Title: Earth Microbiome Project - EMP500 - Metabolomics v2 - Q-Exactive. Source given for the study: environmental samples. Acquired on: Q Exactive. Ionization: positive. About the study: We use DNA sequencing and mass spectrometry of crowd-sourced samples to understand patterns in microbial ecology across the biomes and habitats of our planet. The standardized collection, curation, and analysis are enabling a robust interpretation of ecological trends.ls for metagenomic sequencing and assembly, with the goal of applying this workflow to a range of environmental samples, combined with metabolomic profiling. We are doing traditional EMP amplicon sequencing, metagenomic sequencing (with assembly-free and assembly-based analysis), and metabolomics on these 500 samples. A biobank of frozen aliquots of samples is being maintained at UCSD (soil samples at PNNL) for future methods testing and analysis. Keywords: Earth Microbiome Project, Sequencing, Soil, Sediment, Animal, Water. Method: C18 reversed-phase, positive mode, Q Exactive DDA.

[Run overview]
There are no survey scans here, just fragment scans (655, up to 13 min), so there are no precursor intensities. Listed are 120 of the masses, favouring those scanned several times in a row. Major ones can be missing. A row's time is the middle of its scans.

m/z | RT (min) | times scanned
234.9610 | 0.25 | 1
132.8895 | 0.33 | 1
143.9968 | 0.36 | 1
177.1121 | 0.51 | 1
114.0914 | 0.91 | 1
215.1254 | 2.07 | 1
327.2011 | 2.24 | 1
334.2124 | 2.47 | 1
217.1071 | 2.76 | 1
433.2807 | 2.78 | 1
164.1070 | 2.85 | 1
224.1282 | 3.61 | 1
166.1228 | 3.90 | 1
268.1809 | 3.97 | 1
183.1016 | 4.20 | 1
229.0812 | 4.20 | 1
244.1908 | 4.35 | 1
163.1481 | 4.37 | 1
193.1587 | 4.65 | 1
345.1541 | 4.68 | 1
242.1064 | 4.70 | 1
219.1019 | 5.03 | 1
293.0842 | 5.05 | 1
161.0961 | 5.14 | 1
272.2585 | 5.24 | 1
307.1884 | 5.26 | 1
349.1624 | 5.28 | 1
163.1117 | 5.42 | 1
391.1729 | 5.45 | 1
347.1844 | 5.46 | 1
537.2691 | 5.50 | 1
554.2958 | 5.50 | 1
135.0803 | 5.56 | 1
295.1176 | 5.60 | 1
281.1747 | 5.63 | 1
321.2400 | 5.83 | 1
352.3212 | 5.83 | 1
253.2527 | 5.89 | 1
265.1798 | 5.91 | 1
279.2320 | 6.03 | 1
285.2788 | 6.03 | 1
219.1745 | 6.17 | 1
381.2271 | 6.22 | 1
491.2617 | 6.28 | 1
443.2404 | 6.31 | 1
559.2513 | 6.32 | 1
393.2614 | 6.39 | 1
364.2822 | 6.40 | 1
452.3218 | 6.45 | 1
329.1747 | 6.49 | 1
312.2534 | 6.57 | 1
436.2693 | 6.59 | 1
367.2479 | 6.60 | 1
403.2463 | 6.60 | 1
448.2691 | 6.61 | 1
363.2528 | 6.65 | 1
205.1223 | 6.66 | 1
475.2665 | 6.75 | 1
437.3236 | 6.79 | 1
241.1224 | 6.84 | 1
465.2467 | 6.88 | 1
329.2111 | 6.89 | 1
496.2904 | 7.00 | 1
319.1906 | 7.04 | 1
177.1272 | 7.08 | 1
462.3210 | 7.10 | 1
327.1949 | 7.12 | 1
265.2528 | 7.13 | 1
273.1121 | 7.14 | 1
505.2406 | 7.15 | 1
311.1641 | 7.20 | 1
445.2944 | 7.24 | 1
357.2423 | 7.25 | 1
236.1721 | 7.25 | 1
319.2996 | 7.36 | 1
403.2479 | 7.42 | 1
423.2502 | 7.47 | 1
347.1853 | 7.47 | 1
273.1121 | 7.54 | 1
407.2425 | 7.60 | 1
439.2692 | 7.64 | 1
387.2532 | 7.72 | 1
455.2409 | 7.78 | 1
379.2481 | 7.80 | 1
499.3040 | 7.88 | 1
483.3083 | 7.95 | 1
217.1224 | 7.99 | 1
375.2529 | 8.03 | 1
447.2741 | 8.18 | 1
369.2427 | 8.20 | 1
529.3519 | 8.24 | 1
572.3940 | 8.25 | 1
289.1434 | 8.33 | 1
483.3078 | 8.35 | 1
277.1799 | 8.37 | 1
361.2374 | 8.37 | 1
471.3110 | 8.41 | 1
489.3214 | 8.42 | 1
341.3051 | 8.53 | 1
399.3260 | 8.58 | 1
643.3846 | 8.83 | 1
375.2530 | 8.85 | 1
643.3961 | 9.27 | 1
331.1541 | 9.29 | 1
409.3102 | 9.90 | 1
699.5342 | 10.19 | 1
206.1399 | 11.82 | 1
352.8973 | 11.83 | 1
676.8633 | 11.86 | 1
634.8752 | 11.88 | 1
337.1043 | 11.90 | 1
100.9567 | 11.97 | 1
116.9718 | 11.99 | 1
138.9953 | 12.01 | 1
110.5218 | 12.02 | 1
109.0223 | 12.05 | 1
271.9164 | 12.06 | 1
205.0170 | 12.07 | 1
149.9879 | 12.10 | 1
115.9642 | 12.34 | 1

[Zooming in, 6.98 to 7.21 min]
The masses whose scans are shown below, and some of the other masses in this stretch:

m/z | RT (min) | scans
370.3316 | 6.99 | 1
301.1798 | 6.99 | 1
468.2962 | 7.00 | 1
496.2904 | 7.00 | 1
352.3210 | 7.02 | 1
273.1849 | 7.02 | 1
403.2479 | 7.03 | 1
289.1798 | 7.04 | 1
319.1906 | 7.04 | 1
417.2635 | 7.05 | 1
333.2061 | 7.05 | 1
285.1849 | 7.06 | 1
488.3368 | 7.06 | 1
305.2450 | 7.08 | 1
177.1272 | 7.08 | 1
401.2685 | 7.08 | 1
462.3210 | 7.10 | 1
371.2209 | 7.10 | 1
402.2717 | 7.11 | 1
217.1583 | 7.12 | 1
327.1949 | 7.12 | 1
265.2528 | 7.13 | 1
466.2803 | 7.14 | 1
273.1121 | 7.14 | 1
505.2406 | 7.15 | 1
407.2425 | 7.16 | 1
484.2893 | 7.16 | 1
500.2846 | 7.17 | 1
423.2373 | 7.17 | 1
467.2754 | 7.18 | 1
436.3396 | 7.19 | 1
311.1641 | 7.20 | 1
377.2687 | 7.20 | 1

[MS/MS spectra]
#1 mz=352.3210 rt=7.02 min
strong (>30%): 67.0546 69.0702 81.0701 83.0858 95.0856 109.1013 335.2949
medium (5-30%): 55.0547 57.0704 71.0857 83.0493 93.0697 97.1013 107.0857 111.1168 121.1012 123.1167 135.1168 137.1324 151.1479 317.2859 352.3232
Composition C22H42NO2+; not identified further. Class: Fatty Acyls.
Annotated peaks:
  55.0547: C4H7+
  57.0704: C4H9+
  67.0546: C5H7+
  69.0702: C5H9+
  71.0857: C5H11+
  81.0701: C6H9+
  83.0493: C5H7O+
  83.0858: C6H11+
  93.0697: C7H9+
  95.0856: C7H11+
  97.1013: C7H13+
  107.0857: C8H11+
  109.1013: C8H13+
  111.1168: C8H15+
  121.1012: C9H13+
  123.1167: C9H15+
  135.1168: C10H15+
  137.1324: C10H17+
  151.1479: C11H19+
  335.2949: C22H39O2+
  352.3232: C22H42NO2+ precursor

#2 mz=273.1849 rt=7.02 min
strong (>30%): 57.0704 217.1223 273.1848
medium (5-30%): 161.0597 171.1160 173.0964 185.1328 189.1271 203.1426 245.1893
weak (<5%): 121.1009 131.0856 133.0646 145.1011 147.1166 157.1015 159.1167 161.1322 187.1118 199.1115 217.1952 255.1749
Composition C18H25O2+; not identified further.
Annotated peaks:
  57.0704: C4H9+
  121.1009: C9H13+
  145.1011: C11H13+
  159.1167: C12H15+
  161.0597: C10H9O2+
  171.1160: C13H15+
  173.0964: C12H13O+
  185.1328: C14H17+
  189.1271: C13H17O+
  199.1115: C14H15O+
  203.1426: C14H19O+
  217.1223: C14H17O2+
  217.1952: C16H25+
  245.1893: C17H25O+
  273.1848: C18H25O2+ precursor

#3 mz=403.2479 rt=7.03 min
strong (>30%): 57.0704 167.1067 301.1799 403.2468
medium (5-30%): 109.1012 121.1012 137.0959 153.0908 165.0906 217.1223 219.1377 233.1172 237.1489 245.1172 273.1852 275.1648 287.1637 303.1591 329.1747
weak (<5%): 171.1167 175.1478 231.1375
Ion C24H35O5+, likely [M+H]+ of C24H34O5; structure open.
Annotated peaks:
  57.0704: C4H9+
  109.1012: C8H13+
  121.1012: C9H13+
  137.0959: C9H13O+
  153.0908: C9H13O2+
  165.0906: C10H13O2+
  167.1067: C10H15O2+
  217.1223: C14H17O2+
  219.1377: C14H19O2+
  231.1375: C15H19O2+
  233.1172: C14H17O3+
  237.1489: C14H21O3+
  245.1172: C15H17O3+
  273.1852: C18H25O2+
  275.1648: C17H23O3+
  287.1637: C18H23O3+
  301.1799: C19H25O3+
  303.1591: C18H23O4+
  329.1747: C20H25O4+
  403.2468: C24H35O5+ precursor

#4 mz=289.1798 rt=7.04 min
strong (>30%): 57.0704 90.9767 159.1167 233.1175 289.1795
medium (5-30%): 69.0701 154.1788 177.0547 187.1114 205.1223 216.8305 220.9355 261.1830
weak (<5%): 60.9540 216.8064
Ion formula probably C18H25O3+. A better scan would help confirm this.
Annotated peaks:
  57.0704: C4H9+
  69.0701: C5H9+
  159.1167: C12H15+
  177.0547: C10H9O3+
  187.1114: C13H15O+
  205.1223: C13H17O2+
  233.1175: C14H17O3+
  289.1795: C18H25O3+ precursor

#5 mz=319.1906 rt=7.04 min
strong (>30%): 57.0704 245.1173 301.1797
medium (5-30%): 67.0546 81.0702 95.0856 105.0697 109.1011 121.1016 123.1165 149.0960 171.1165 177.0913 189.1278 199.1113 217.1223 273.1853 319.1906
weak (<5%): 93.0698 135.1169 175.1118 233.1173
Composition C19H27O4+; not identified further.
Annotated peaks:
  57.0704: C4H9+
  67.0546: C5H7+
  81.0702: C6H9+
  95.0856: C7H11+
  105.0697: C8H9+
  109.1011: C8H13+
  121.1016: C9H13+
  123.1165: C9H15+
  135.1169: C10H15+
  149.0960: C10H13O+
  171.1165: C13H15+
  175.1118: C12H15O+
  177.0913: C11H13O2+
  189.1278: C13H17O+
  199.1113: C14H15O+
  217.1223: C14H17O2+
  233.1173: C14H17O3+
  245.1173: C15H17O3+
  273.1853: C18H25O2+
  301.1797: C19H25O3+
  319.1906: C19H27O4+ precursor

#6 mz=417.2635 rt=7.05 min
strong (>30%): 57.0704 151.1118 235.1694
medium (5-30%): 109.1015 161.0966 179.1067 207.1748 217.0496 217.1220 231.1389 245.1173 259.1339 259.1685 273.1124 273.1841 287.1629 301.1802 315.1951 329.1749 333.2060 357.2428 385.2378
Composition C25H37O5+; not identified further.
Annotated peaks:
  57.0704: C4H9+
  109.1015: C8H13+
  151.1118: C10H15O+
  161.0966: C11H13O+
  179.1067: C11H15O2+
  207.1748: C14H23O+
  217.0496: C12H9O4+
  217.1220: C14H17O2+
  231.1389: C15H19O2+
  235.1694: C15H23O2+
  245.1173: C15H17O3+
  259.1339: C16H19O3+
  259.1685: C17H23O2+
  273.1124: C16H17O4+
  273.1841: C18H25O2+
  301.1802: C19H25O3+
  315.1951: C20H27O3+
  329.1749: C20H25O4+
  333.2060: C20H29O4+
  357.2428: C23H33O3+
  385.2378: C24H33O4+

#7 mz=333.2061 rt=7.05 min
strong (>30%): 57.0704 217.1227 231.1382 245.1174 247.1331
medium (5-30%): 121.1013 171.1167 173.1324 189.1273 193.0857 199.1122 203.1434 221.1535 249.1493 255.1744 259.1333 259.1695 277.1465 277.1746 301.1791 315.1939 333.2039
Composition C20H29O4+; not identified further.
Annotated peaks:
  57.0704: C4H9+
  121.1013: C9H13+
  171.1167: C13H15+
  173.1324: C13H17+
  189.1273: C13H17O+
  193.0857: C11H13O3+
  199.1122: C14H15O+
  203.1434: C14H19O+
  217.1227: C14H17O2+
  221.1535: C14H21O2+
  231.1382: C15H19O2+
  245.1174: C15H17O3+
  247.1331: C15H19O3+
  249.1493: C15H21O3+
  255.1744: C18H23O+
  259.1333: C16H19O3+
  259.1695: C17H23O2+
  301.1791: C19H25O3+
  333.2039: C20H29O4+ precursor

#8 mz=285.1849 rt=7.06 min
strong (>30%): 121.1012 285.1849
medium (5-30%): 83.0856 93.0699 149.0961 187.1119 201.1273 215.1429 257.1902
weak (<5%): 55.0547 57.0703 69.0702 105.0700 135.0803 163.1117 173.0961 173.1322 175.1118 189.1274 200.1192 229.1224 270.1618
Composition C19H25O2+; not identified further.
Annotated peaks:
  83.0856: C6H11+
  93.0699: C7H9+
  105.0700: C8H9+
  121.1012: C9H13+
  135.0803: C9H11O+
  149.0961: C10H13O+
  163.1117: C11H15O+
  173.1322: C13H17+
  175.1118: C12H15O+
  187.1119: C13H15O+
  201.1273: C14H17O+
  215.1429: C15H19O+
  229.1224: C15H17O2+
  257.1902: C18H25O+
  285.1849: C19H25O2+ precursor

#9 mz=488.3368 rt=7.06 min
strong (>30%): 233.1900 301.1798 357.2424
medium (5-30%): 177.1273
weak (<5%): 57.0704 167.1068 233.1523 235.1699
Ion formula probably C29H46NO5+. Class: Benzene and substituted derivatives.
Annotated peaks:
  167.1068: C10H15O2+
  177.1273: C12H17O+
  233.1900: C16H25O+
  301.1798: C19H25O3+
  357.2424: C23H33O3+

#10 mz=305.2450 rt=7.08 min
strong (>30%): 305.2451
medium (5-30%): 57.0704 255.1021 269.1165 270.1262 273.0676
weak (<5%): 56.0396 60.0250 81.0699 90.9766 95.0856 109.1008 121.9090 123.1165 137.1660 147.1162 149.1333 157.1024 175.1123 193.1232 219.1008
Composition C18H34NaO2+; not identified further. This ion alone may not settle the call.

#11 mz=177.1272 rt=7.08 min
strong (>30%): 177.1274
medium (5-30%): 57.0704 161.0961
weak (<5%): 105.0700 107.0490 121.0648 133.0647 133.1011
Composition C12H17O+; not identified further.
Annotated peaks:
  57.0704: C4H9+
  105.0700: C8H9+
  107.0490: C7H7O+
  121.0648: C8H9O+
  133.0647: C9H9O+
  161.0961: C11H13O+
  177.1274: C12H17O+ precursor

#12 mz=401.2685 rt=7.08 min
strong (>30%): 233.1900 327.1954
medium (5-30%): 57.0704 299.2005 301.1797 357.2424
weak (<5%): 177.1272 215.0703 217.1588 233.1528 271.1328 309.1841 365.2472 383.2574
Ion C25H37O4+, likely [M+H]+ of C25H36O4; structure open.
Annotated peaks:
  57.0704: C4H9+
  177.1272: C12H17O+
  233.1900: C16H25O+
  271.1328: C17H19O3+
  299.2005: C20H27O2+
  301.1797: C19H25O3+
  327.1954: C21H27O3+
  357.2424: C23H33O3+

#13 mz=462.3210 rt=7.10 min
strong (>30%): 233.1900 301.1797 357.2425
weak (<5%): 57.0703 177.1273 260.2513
Ion formula probably C27H44NO5+.
Annotated peaks:
  233.1900: C16H25O+
  301.1797: C19H25O3+
  357.2425: C23H33O3+

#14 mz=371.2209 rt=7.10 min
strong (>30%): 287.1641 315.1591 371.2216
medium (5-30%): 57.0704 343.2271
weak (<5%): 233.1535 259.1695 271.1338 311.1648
Ion formula probably C23H31O4+.
Annotated peaks:
  57.0704: C4H9+
  287.1641: C18H23O3+
  315.1591: C19H23O4+
  343.2271: C22H31O3+
  371.2216: C23H31O4+ precursor

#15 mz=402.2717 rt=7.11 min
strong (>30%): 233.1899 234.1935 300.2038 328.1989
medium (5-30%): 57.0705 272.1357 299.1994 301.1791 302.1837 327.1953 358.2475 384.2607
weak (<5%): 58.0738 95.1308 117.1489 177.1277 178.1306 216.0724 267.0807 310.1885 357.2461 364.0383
Composition C25H37O4+; not identified further. What was isolated is the M+1 isotope of that ion.

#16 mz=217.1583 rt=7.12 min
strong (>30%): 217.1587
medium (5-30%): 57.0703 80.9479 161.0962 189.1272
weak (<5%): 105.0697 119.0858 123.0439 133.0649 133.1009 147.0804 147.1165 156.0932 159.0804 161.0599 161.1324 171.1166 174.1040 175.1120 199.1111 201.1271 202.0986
Ion formula probably C15H21O+.
Annotated peaks:
  57.0703: C4H9+
  105.0697: C8H9+
  119.0858: C9H11+
  133.0649: C9H9O+
  133.1009: C10H13+
  147.0804: C10H11O+
  147.1165: C11H15+
  156.0932: C12H12+•
  159.0804: C11H11O+
  161.0962: C11H13O+
  161.1324: C12H17+
  171.1166: C13H15+
  174.1040: C12H14O+•
  175.1120: C12H15O+
  189.1272: C13H17O+
  201.1271: C14H17O+
  217.1587: C15H21O+ precursor

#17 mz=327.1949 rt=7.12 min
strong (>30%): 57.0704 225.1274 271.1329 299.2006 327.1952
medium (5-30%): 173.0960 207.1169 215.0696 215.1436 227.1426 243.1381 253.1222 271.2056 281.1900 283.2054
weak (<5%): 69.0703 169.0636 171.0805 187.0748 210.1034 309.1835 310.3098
Composition C21H27O3+; not identified further.
Annotated peaks:
  57.0704: C4H9+
  69.0703: C5H9+
  171.0805: C12H11O+
  173.0960: C12H13O+
  187.0748: C12H11O2+
  207.1169: C16H15+
  215.0696: C13H11O3+
  215.1436: C15H19O+
  225.1274: C16H17O+
  227.1426: C16H19O+
  243.1381: C16H19O2+
  253.1222: C17H17O2+
  271.1329: C17H19O3+
  271.2056: C19H27O+
  281.1900: C20H25O+
  283.2054: C20H27O+
  299.2006: C20H27O2+
  327.1952: C21H27O3+ precursor

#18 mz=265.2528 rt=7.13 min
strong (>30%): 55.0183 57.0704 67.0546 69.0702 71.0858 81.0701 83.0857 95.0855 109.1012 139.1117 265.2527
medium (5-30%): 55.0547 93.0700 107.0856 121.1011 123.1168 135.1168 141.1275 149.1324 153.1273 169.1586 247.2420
Composition C18H33O+; not identified further.
Annotated peaks:
  55.0183: C3H3O+
  55.0547: C4H7+
  57.0704: C4H9+
  67.0546: C5H7+
  69.0702: C5H9+
  71.0858: C5H11+
  81.0701: C6H9+
  83.0857: C6H11+
  93.0700: C7H9+
  95.0855: C7H11+
  107.0856: C8H11+
  109.1012: C8H13+
  121.1011: C9H13+
  123.1168: C9H15+
  135.1168: C10H15+
  139.1117: C9H15O+
  141.1275: C9H17O+
  149.1324: C11H17+
  153.1273: C10H17O+
  169.1586: C11H21O+
  247.2420: C18H31+
  265.2527: C18H33O+ precursor

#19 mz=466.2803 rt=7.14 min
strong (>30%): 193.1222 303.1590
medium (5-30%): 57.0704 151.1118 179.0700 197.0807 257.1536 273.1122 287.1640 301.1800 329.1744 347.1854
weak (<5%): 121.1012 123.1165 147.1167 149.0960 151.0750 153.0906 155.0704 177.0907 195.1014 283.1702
Composition C25H40NO7+; not identified further. This ion alone may not settle the call.
Annotated peaks:
  57.0704: C4H9+
  121.1012: C9H13+
  151.0750: C9H11O2+
  151.1118: C10H15O+
  177.0907: C11H13O2+
  179.0700: C10H11O3+
  193.1222: C12H17O2+
  197.0807: C10H13O4+
  257.1536: C17H21O2+
  287.1640: C18H23O3+
  301.1800: C19H25O3+
  303.1590: C18H23O4+
  347.1854: C20H27O5+

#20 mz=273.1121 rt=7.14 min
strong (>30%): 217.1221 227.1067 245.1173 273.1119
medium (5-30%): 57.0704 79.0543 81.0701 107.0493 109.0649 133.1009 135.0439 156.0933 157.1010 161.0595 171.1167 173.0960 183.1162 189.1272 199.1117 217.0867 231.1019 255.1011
Composition C16H17O4+; not identified further.
Annotated peaks:
  57.0704: C4H9+
  79.0543: C6H7+
  81.0701: C6H9+
  107.0493: C7H7O+
  109.0649: C7H9O+
  133.1009: C10H13+
  135.0439: C8H7O2+
  156.0933: C12H12+•
  157.1010: C12H13+
  161.0595: C10H9O2+
  171.1167: C13H15+
  173.0960: C12H13O+
  183.1162: C14H15+
  189.1272: C13H17O+
  199.1117: C14H15O+
  217.0867: C13H13O3+
  217.1221: C14H17O2+
  227.1067: C15H15O2+
  231.1019: C14H15O3+
  245.1173: C15H17O3+
  255.1011: C16H15O3+
  273.1119: C16H17O4+ precursor

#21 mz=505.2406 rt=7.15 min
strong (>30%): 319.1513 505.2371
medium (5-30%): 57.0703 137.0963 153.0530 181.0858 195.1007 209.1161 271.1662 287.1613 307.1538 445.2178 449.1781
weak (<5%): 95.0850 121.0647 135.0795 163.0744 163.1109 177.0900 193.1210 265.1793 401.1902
By mass alone: 137.0963 C9H13O+, 57.0703 C4H9+. Formula: undetermined. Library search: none.

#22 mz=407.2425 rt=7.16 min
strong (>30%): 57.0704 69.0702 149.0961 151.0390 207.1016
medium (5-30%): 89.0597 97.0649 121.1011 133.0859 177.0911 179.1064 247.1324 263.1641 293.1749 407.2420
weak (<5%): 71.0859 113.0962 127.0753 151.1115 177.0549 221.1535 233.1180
Ion formula probably C23H35O6+.
Annotated peaks:
  57.0704: C4H9+
  69.0702: C5H9+
  97.0649: C6H9O+
  113.0962: C7H13O+
  121.1011: C9H13+
  149.0961: C10H13O+
  151.0390: C8H7O3+
  151.1115: C10H15O+
  177.0911: C11H13O2+
  179.1064: C11H15O2+
  207.1016: C12H15O3+
  221.1535: C14H21O2+
  247.1324: C15H19O3+
  263.1641: C16H23O3+
  293.1749: C17H25O4+
  407.2420: C23H35O6+ precursor

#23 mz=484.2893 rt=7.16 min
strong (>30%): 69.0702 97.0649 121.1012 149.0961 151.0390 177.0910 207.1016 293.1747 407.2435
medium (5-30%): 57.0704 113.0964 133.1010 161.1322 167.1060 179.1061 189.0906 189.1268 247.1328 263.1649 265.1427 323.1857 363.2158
Ion C25H42NO8+, likely [M+NH4]+ of C25H38O8; structure open.
Annotated peaks:
  57.0704: C4H9+
  69.0702: C5H9+
  97.0649: C6H9O+
  113.0964: C7H13O+
  121.1012: C9H13+
  133.1010: C10H13+
  149.0961: C10H13O+
  151.0390: C8H7O3+
  161.1322: C12H17+
  167.1060: C10H15O2+
  177.0910: C11H13O2+
  179.1061: C11H15O2+
  189.0906: C12H13O2+
  189.1268: C13H17O+
  207.1016: C12H15O3+
  247.1328: C15H19O3+
  263.1649: C16H23O3+
  265.1427: C15H21O4+
  293.1747: C17H25O4+
  323.1857: C18H27O5+
  363.2158: C21H31O5+
  407.2435: C23H35O6+

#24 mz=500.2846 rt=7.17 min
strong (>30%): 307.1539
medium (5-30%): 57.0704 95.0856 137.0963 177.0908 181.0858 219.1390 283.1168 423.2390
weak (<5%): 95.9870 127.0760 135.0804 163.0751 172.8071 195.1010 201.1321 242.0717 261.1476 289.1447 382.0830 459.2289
Level 4: C24H36F3N5O3 | [M+H]+.
Annotated peaks:
  57.0704: C4H9+
  95.0856: C7H11+
  163.0751: C10H11O2+
  177.0908: C11H13O2+
  181.0858: C10H13O3+
  283.1168: C13H14F3N4+
  307.1539: C18H20F3N+•

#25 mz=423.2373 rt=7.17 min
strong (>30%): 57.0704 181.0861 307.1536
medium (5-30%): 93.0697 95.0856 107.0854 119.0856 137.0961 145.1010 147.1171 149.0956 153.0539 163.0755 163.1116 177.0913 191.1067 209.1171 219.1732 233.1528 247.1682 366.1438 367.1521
Tentative formulas, best first: C23H35O7+, score 0.67. If right, neutral C23H34O7, [M+H]+. If C23H35O7+: assigned ions: 307.1536 C17H23O5+, 233.1528 C15H21O2+, 209.1171 C12H17O3+, 191.1067 C12H15O2+, 181.0861 C10H13O3+, 177.0913 C11H13O2+, 163.1116 C11H15O+, 163.0755 C10H11O2+, 153.0539 C8H9O3+, 149.0956 C10H13O+, 147.1171 C11H15+, 145.1010 C11H13+, 137.0961 C9H13O+, 119.0856 C9H11+, 107.0854 C8H11+, 95.0856 C7H11+, 93.0697 C7H9+, 57.0704 C4H9+. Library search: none.

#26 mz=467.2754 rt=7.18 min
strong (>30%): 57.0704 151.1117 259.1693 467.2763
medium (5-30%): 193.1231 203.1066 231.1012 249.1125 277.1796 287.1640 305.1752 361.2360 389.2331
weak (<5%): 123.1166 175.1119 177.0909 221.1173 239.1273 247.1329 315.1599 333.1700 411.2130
By mass alone: 151.1117 C10H15O+, 57.0704 C4H9+. Formula: undetermined. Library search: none.

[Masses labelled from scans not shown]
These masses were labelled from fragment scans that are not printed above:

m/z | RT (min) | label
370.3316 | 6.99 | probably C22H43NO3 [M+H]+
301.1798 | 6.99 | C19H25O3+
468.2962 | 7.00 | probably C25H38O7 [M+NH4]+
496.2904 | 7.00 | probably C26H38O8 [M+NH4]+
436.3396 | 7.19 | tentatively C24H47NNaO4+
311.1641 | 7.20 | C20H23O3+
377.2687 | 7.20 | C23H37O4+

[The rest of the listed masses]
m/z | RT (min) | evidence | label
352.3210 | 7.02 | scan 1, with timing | probably [M+H-H2O]+ of the molecule that gives 370.3316 (C22H43NO3)
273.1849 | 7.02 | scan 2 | C18H25O2+
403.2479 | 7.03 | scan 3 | probably C24H34O5 [M+H]+
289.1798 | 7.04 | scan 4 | tentatively C18H25O3+
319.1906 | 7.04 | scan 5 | C19H27O4+
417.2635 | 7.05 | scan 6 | C25H37O5+
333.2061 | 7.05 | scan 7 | C20H29O4+
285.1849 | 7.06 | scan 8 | C19H25O2+
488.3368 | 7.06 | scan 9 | tentatively C29H46NO5+
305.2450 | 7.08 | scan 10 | probably C18H34NaO2+
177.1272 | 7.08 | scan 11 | C12H17O+
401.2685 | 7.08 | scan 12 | probably C25H36O4 [M+H]+
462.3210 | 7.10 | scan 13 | tentatively C27H44NO5+
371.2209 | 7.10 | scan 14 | tentatively C23H31O4+
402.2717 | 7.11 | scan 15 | perhaps an isotope peak of C25H37O4+
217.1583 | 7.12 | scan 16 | tentatively C15H21O+
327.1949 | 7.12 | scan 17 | C21H27O3+
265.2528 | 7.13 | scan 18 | C18H33O+
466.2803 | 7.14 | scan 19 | probably C25H40NO7+
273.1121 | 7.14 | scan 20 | C16H17O4+
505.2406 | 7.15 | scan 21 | unknown
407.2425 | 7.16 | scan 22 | tentatively C23H35O6+
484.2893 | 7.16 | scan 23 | probably C25H38O8 [M+NH4]+
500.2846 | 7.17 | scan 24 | probably C24H36F3N5O3 [M+H]+
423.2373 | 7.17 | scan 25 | unknown
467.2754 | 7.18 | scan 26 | unknown

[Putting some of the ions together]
- At 6.99 min, 2 masses probably come from one molecule, C22H43NO3: 370.3316 [M+H]+ and 352.3210 [M+H-H2O]+.